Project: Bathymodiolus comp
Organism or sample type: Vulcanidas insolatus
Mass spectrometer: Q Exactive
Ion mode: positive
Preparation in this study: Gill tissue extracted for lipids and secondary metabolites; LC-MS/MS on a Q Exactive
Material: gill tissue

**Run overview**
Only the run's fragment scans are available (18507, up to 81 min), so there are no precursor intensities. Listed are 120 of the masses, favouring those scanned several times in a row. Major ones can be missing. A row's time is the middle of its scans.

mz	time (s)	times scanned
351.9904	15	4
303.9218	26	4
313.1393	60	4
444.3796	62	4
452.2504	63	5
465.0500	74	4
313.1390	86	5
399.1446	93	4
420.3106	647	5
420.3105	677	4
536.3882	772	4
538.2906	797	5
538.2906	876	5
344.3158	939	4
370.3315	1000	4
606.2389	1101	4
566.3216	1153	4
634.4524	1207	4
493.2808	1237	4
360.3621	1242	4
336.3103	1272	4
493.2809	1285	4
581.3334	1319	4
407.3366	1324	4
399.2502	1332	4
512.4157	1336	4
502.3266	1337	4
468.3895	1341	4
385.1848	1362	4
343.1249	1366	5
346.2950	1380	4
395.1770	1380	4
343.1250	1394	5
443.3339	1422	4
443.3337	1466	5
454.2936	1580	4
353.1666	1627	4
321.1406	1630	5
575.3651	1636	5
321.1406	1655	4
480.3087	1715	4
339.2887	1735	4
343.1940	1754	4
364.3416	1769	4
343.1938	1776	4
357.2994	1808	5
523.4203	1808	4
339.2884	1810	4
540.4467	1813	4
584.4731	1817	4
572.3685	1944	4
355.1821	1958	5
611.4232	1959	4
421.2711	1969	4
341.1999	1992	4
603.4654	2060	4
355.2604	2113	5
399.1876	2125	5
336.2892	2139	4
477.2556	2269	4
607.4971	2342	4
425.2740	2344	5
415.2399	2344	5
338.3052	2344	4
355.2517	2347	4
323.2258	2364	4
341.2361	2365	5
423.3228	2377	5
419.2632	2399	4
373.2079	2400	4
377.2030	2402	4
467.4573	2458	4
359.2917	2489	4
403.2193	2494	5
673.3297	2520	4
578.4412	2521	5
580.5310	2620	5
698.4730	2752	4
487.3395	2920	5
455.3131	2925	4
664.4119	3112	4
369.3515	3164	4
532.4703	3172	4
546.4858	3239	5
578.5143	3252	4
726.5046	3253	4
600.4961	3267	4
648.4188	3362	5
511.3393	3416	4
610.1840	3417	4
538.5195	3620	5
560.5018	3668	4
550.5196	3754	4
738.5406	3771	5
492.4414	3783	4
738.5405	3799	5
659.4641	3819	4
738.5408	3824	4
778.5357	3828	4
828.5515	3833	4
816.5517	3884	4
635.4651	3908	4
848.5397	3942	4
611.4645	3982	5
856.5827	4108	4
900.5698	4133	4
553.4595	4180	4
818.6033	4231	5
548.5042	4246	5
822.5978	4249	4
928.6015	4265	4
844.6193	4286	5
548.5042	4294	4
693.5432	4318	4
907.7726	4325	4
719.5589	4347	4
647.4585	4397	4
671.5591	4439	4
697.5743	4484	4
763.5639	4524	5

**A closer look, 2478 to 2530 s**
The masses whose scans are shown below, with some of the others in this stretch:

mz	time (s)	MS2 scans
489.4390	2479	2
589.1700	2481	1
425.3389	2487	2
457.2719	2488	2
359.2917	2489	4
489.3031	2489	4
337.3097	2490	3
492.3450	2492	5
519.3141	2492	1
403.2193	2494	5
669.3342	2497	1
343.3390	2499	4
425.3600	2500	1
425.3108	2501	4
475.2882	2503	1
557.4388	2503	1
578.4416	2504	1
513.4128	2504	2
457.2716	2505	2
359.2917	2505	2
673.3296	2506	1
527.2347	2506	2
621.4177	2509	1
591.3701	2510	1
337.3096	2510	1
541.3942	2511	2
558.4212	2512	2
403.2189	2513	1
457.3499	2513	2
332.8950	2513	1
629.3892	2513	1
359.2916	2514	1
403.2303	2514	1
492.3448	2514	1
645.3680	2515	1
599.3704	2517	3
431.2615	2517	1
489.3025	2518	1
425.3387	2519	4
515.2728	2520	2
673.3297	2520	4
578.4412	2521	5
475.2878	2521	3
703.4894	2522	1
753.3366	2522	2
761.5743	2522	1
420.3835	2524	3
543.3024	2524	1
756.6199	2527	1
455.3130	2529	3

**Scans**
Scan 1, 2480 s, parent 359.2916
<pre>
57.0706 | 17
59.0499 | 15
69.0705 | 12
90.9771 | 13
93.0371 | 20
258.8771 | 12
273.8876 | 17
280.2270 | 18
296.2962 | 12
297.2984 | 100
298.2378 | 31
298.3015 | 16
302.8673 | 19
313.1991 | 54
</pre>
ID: The ion is C22H40NaO2+. This ion alone may not settle the call.

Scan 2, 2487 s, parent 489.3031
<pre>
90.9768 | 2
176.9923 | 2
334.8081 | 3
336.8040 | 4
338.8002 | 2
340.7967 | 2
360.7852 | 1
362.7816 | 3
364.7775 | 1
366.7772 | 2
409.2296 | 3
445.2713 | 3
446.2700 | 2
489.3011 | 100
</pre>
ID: Formula: undetermined. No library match.

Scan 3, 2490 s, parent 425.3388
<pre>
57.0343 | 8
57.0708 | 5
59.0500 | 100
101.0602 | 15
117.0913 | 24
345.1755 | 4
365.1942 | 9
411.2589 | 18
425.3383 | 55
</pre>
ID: Small ions: 117.0913 C6H13O2+, 101.0602 C5H9O2+. Formula: undetermined. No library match.

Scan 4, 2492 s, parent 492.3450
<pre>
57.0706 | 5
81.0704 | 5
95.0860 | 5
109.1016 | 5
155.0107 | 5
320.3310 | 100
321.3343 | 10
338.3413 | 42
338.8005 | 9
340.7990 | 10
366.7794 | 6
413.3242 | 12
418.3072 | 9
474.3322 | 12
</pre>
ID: The ion is C25H51NO6P+.

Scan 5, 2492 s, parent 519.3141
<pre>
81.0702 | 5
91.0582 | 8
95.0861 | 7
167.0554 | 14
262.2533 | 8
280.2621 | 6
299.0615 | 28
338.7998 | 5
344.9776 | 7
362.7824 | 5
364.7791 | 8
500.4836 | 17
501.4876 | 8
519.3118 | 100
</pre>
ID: Reads as siloxane background ion. A better scan would help confirm this. Confidence 0.93.

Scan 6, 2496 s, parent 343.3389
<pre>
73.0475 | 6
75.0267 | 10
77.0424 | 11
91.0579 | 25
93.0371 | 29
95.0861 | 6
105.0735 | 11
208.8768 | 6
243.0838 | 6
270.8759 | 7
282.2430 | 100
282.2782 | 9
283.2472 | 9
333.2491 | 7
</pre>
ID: Small ions: 95.0861 C7H11+. Formula: undetermined. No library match.

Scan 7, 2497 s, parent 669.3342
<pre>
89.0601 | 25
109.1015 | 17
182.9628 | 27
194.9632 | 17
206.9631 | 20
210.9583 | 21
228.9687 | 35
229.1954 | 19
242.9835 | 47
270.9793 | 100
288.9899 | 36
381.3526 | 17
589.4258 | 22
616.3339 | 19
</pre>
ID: Small ions: 109.1015 C8H13+, 89.0601 C4H9O2+. Often a marker: 89.0601 (polyethylene glycol unit); isomers are possible. Formula: undetermined. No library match.

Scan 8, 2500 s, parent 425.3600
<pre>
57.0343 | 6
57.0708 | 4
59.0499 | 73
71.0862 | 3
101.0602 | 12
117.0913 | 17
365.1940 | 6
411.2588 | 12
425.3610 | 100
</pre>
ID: Small ions: 117.0913 C6H13O2+, 101.0602 C5H9O2+. Formula: undetermined. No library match.

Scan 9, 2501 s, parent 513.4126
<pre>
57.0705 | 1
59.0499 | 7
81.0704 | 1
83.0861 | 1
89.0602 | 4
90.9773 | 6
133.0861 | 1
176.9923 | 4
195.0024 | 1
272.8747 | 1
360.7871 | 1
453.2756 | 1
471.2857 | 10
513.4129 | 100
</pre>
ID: Small ions: 133.0861 C6H13O3+, 89.0602 C4H9O2+, 83.0861 C6H11+, 81.0704 C6H9+, 57.0705 C4H9+. Often a marker: 89.0602 (polyethylene glycol unit); isomers are possible. Formula: undetermined. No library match.

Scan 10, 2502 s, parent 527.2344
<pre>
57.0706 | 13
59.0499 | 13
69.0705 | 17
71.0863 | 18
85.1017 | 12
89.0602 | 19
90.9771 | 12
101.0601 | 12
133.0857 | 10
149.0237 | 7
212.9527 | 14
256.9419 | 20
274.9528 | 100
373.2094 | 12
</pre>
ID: Small ions: 101.0601 C5H9O2+, 89.0602 C4H9O2+, 85.1017 C6H13+, 71.0863 C5H11+, 69.0705 C5H9+, 59.0499 C3H7O+. Often a marker: 89.0602 (polyethylene glycol unit); isomers are possible. Formula: undetermined. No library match.

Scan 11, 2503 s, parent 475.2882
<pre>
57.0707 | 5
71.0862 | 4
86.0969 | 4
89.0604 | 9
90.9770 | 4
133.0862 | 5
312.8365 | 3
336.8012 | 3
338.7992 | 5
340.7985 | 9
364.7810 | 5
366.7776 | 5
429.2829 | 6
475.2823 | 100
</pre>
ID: Small ions: 133.0862 C6H13O3+, 89.0604 C4H9O2+, 86.0969 C5H12N+, 71.0862 C5H11+. Often a marker: 133.0862 (polyethylene glycol unit), 89.0604 (polyethylene glycol unit), 86.0969 (leucine or isoleucine immonium); isomers are possible. Formula: undetermined. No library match.

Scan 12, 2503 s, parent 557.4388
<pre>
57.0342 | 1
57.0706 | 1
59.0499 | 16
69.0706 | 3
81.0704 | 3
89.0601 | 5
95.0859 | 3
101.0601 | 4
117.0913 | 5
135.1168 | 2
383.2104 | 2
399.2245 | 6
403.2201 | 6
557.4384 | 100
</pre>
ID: Small ions: 135.1168 C10H15+, 117.0913 C6H13O2+, 101.0601 C5H9O2+, 95.0859 C7H11+, 89.0601 C4H9O2+, 81.0704 C6H9+, 69.0706 C5H9+, 57.0342 C3H5O+. Often a marker: 89.0601 (polyethylene glycol unit); isomers are possible. Formula: undetermined. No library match.

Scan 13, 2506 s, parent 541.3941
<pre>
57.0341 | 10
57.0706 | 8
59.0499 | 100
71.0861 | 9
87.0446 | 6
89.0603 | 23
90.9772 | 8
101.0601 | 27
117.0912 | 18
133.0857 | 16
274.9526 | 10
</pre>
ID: [M+H]+ of C27H56O10; best candidate, uncertain: PPG (9), CC(O)COC(C)COC(C)COC(C)COC(C)COC(C)COC(C)COC(C)COC(C)CO. Confidence 0.62. Class: Organooxygen compounds.
Fragment ions:
- m/z 133.0857 C6H13O3+
- m/z 117.0912 C6H13O2+
- m/z 101.0601 C5H9O2+
- m/z 89.0603 C4H9O2+
- m/z 87.0446 C4H7O2+
- m/z 71.0861 C5H11+
- m/z 59.0499 C3H7O+
- m/z 57.0706 C4H9+
- m/z 57.0341 C3H5O+
Candidates for C27H56O10 [M+H]+, with the chance of each:
- 62% PPG (9), CC(O)COC(C)COC(C)COC(C)COC(C)COC(C)COC(C)COC(C)COC(C)CO
- 38% none of these

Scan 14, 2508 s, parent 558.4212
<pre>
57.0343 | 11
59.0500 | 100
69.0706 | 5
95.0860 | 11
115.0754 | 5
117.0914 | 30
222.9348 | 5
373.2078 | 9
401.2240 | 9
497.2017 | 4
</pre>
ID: [M+NH4]+ of C27H56O10; best candidate, uncertain: PPG (9), CC(O)COC(C)COC(C)COC(C)COC(C)COC(C)COC(C)COC(C)COC(C)CO. Confidence 0.56. Class: Organooxygen compounds.
Fragment ions:
- m/z 373.2078 C15H33O10+ loss of C12H27N
- m/z 117.0914 C6H13O2+
- m/z 115.0754 C6H11O2+
- m/z 95.0860 C7H11+
- m/z 69.0706 C5H9+
- m/z 59.0500 C3H7O+
- m/z 57.0343 C3H5O+
Candidates for C27H56O10 [M+NH4]+, with the chance of each:
- 56% PPG (9), CC(O)COC(C)COC(C)COC(C)COC(C)COC(C)COC(C)COC(C)COC(C)CO
- 44% none of these

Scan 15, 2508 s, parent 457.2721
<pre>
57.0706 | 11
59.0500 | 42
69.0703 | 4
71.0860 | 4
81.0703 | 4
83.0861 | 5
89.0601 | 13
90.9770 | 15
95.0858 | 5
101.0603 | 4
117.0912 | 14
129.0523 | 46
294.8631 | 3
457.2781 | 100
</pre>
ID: C26H42KO4+; most likely C26H42O4 as [M+K]+. No structure assigned. This ion alone may not settle the call. Confidence 0.74.
Fragment ions:
- m/z 457.2781 C26H42KO4+ precursor
- m/z 117.0912 C6H13O2+
- m/z 101.0603 C5H9O2+
- m/z 95.0858 C7H11+
- m/z 83.0861 C6H11+
- m/z 81.0703 C6H9+
- m/z 71.0860 C5H11+
- m/z 69.0703 C5H9+
- m/z 59.0500 C3H7O+
- m/z 57.0706 C4H9+

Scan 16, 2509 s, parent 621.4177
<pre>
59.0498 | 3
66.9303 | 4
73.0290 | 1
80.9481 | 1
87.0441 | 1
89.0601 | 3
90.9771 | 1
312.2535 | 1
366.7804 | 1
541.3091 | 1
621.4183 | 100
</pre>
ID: The ion is C30H62NaO11+. This ion alone may not settle the call.

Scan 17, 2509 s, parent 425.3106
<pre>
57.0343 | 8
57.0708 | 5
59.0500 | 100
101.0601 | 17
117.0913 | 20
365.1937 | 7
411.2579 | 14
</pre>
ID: Likely PPG (7), CC(O)COC(C)COC(C)COC(C)COC(C)COC(C)COC(C)CO or a close isomer (C21H44O8, [M+H]+). Confidence 0.85. Class: Organooxygen compounds.
Fragment ions:
- m/z 117.0913 C6H13O2+
- m/z 101.0601 C5H9O2+
- m/z 59.0500 C3H7O+
- m/z 57.0708 C4H9+
- m/z 57.0343 C3H5O+
Candidates for C21H44O8 [M+H]+, with the chance of each:
- 33% PPG (7), CC(O)COC(C)COC(C)COC(C)COC(C)COC(C)COC(C)CO
- 6% CC(O)COCC(C)OCC(C)OCC(C)OCC(C)OCC(C)OCC(C)O
- 61% none of these

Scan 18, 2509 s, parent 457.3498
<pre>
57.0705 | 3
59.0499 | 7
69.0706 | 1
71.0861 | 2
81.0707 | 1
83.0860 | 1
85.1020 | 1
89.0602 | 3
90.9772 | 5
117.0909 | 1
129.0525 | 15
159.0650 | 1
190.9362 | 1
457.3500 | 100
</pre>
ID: Small ions: 117.0909 C6H13O2+, 89.0602 C4H9O2+, 85.1020 C6H13+, 83.0860 C6H11+, 81.0707 C6H9+, 71.0861 C5H11+, 69.0706 C5H9+, 57.0705 C4H9+. Often a marker: 89.0602 (polyethylene glycol unit); isomers are possible. Formula: undetermined. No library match.

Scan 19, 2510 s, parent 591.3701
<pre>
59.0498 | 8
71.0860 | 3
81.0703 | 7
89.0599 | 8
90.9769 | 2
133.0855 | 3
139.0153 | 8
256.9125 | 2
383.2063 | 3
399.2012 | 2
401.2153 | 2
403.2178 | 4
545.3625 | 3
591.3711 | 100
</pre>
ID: Small ions: 89.0599 C4H9O2+, 81.0703 C6H9+, 71.0860 C5H11+, 59.0498 C3H7O+. Often a marker: 89.0599 (polyethylene glycol unit); isomers are possible. Formula: undetermined. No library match.

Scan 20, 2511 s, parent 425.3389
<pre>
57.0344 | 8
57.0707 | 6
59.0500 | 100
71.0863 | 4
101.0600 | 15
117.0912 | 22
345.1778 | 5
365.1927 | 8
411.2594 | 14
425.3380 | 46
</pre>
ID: Ion formula probably C27H46NaO2+. This ion alone may not settle the call. Confidence 0.58.
Fragment ions:
- m/z 425.3380 C27H46NaO2+ precursor
- m/z 117.0912 C6H13O2+
- m/z 101.0600 C5H9O2+
- m/z 71.0863 C5H11+
- m/z 59.0500 C3H7O+
- m/z 57.0707 C4H9+
- m/z 57.0344 C3H5O+

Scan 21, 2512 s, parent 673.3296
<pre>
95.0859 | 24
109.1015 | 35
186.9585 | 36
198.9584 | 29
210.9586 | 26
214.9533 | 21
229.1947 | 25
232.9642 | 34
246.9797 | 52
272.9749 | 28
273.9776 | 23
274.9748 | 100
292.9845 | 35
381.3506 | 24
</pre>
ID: Small ions: 109.1015 C8H13+, 95.0859 C7H11+. Formula: undetermined. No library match.

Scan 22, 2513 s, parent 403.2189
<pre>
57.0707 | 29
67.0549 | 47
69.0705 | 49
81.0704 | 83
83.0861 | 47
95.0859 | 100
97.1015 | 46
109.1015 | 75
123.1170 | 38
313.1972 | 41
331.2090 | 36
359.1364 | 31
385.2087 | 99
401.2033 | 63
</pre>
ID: Losses from the precursor: H2O to 385.2087. Ranked ion formulas (unconfirmed): C17H31N4O7+ 0.63. Top candidate: [M+H]+ of C17H30N4O7. If C17H31N4O7+: peaks explained: 385.2087 C17H29N4O6+, 123.1170 C9H15+, 109.1015 C8H13+, 97.1015 C7H13+, 95.0859 C7H11+, 83.0861 C6H11+, 81.0704 C6H9+, 69.0705 C5H9+, 67.0549 C5H7+, 57.0707 C4H9+. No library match.

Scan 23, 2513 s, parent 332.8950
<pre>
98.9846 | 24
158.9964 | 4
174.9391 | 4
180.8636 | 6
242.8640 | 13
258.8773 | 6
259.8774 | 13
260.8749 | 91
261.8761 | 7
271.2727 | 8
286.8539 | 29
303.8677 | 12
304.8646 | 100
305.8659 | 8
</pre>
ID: Reads as inorganic or metal-containing ion. Confidence 0.80.

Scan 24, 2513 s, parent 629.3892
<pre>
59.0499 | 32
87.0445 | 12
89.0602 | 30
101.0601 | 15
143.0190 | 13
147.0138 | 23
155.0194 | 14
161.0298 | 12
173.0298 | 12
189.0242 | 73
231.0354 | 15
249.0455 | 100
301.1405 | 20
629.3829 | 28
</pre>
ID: Small ions: 101.0601 C5H9O2+, 89.0602 C4H9O2+, 87.0445 C4H7O2+. Often a marker: 89.0602 (polyethylene glycol unit); isomers are possible. Formula: undetermined. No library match.

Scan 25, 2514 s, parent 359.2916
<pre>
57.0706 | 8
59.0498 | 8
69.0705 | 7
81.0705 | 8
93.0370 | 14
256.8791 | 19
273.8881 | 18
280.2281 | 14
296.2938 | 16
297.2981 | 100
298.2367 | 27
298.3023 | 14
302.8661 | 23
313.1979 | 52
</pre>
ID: The ion is C22H40NaO2+. This ion alone may not settle the call.

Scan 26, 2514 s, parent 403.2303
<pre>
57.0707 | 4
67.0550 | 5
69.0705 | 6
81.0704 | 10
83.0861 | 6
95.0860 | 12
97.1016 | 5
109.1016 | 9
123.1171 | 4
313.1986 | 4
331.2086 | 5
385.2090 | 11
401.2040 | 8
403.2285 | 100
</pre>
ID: Small ions: 123.1171 C9H15+, 109.1016 C8H13+, 97.1016 C7H13+, 95.0860 C7H11+, 83.0861 C6H11+, 81.0704 C6H9+, 69.0705 C5H9+, 67.0550 C5H7+. Formula: undetermined. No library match.

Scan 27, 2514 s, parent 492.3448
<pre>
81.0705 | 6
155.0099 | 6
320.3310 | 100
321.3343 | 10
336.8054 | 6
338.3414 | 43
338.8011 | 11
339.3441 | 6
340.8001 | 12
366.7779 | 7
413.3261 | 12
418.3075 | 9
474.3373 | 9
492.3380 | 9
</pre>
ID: The ion is C25H51NO6P+.

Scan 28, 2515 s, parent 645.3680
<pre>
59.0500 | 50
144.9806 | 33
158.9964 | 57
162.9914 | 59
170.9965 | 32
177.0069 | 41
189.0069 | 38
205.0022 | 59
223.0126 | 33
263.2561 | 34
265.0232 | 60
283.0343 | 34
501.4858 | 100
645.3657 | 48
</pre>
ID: Formula: undetermined. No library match.

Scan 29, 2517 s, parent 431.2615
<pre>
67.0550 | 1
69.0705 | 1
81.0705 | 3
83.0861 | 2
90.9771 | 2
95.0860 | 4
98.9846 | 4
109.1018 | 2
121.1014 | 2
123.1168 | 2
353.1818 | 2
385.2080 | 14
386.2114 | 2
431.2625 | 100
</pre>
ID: Small ions: 123.1168 C9H15+, 121.1014 C9H13+, 109.1018 C8H13+, 95.0860 C7H11+, 83.0861 C6H11+, 81.0705 C6H9+, 69.0705 C5H9+. Formula: undetermined. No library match.

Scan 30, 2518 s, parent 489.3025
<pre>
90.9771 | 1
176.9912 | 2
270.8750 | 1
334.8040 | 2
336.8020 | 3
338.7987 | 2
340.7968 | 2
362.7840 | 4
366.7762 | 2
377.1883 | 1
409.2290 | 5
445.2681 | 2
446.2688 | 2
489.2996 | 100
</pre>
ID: Formula: undetermined. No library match.

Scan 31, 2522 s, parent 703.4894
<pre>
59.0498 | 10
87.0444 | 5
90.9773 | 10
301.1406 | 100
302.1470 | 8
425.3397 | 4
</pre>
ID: Small ions: 87.0444 C4H7O2+, 59.0498 C3H7O+. Ranked ion formulas (unconfirmed): C40H67N2O8+ 0.38. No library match.

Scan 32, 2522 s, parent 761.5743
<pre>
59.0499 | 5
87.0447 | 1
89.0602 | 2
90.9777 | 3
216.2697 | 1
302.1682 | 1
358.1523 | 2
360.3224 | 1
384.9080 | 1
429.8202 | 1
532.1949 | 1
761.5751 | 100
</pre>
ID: Ion formula probably C40H82NaO11+. This ion alone may not settle the call.

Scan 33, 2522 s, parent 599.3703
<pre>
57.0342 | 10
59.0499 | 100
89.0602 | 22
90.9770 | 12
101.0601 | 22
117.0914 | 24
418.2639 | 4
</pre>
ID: C34H56KO6+; most likely C34H56O6 as [M+K]+. No structure assigned. Confidence 0.89. Class: Steroids and steroid derivatives. This ion alone may not settle the call.
Fragment ions:
- m/z 117.0914 C6H13O2+
- m/z 101.0601 C5H9O2+
- m/z 59.0499 C3H7O+
- m/z 57.0342 C3H5O+

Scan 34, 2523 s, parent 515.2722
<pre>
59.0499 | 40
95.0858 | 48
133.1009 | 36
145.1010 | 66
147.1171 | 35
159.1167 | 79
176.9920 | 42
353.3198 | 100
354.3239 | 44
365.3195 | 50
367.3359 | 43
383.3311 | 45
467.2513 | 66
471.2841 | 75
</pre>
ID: Losses from the precursor: CO2 to 471.2841. Small ions: 147.1171 C11H15+, 95.0858 C7H11+. Formula: undetermined. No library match.

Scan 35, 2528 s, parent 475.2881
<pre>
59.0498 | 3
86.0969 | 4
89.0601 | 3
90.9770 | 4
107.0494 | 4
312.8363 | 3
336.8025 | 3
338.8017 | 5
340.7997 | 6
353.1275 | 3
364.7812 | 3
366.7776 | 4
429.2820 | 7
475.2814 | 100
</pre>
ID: Small ions: 107.0494 C7H7O+, 89.0601 C4H9O2+, 86.0969 C5H12N+, 59.0498 C3H7O+. Often a marker: 89.0601 (polyethylene glycol unit), 86.0969 (leucine or isoleucine immonium); isomers are possible. Formula: undetermined. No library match.

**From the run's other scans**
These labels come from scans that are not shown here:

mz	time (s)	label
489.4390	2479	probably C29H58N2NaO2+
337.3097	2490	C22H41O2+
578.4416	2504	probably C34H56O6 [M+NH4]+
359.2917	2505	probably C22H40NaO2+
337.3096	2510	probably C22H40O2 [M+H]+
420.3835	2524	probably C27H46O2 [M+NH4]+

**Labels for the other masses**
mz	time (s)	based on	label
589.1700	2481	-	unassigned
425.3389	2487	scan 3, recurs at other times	unassigned (perhaps background, or a peak's tail)
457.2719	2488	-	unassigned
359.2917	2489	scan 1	probably C22H40NaO2+
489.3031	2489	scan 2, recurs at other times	unassigned (perhaps background, or a peak's tail)
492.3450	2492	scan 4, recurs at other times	probably C25H51NO6P+ (perhaps background, or a peak's tail)
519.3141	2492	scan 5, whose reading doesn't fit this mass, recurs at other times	unassigned (perhaps background, or a peak's tail)
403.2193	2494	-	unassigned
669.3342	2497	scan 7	unassigned
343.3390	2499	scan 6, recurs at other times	unassigned (perhaps background, or a peak's tail)
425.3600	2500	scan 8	unassigned
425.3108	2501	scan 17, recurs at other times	likely PPG (7) or an isomer, C21H44O8 [M+H]+, usually a lab contaminant (perhaps background, or a peak's tail)
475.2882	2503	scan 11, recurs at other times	unassigned (perhaps background, or a peak's tail)
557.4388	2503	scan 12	unassigned
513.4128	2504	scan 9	unassigned
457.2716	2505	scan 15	probably C26H42O4 [M+K]+
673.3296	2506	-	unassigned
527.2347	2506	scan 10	unassigned
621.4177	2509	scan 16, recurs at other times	probably C30H62NaO11+ (perhaps background, or a peak's tail)
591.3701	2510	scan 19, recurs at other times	unassigned (perhaps background, or a peak's tail)
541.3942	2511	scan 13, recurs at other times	tentatively PPG (9), C27H56O10 [M+H]+, usually a lab contaminant (perhaps background, or a peak's tail)
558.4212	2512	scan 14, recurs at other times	tentatively PPG (9), C27H56O10 [M+NH4]+, usually a lab contaminant (perhaps background, or a peak's tail)
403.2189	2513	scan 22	unassigned
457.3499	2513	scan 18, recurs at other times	unassigned (perhaps background, or a peak's tail)
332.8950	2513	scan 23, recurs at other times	probably an inorganic or metal-containing ion (perhaps background, or a peak's tail)
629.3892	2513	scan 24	unassigned
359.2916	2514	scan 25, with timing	probably [M+Na]+ of the molecule that gives 337.3096 (C22H40O2)
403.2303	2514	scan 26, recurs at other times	unassigned (perhaps background, or a peak's tail)
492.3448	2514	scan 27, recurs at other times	probably C25H51NO6P+ (perhaps background, or a peak's tail)
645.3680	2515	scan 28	unassigned
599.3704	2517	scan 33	probably C34H56O6 [M+K]+
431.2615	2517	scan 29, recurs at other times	unassigned (perhaps background, or a peak's tail)
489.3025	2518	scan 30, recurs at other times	unassigned (perhaps background, or a peak's tail)
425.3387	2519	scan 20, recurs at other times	tentatively C27H46NaO2+ (perhaps background, or a peak's tail)
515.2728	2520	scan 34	unassigned
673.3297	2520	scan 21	unassigned
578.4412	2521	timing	probably [M+NH4]+ of the molecule that gives 599.3704 (C34H56O6)
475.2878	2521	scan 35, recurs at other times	unassigned (perhaps background, or a peak's tail)
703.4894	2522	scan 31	unassigned
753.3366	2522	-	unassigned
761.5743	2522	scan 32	tentatively C40H82NaO11+
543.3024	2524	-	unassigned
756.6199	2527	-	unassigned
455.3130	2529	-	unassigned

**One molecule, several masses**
- At 2510 s, 2 masses probably come from one molecule, C22H40O2: 337.3096 [M+H]+ and 359.2916 [M+Na]+.
- At 2517 s, 2 masses probably come from one molecule, C34H56O6: 599.3704 [M+K]+ and 578.4412 [M+NH4]+.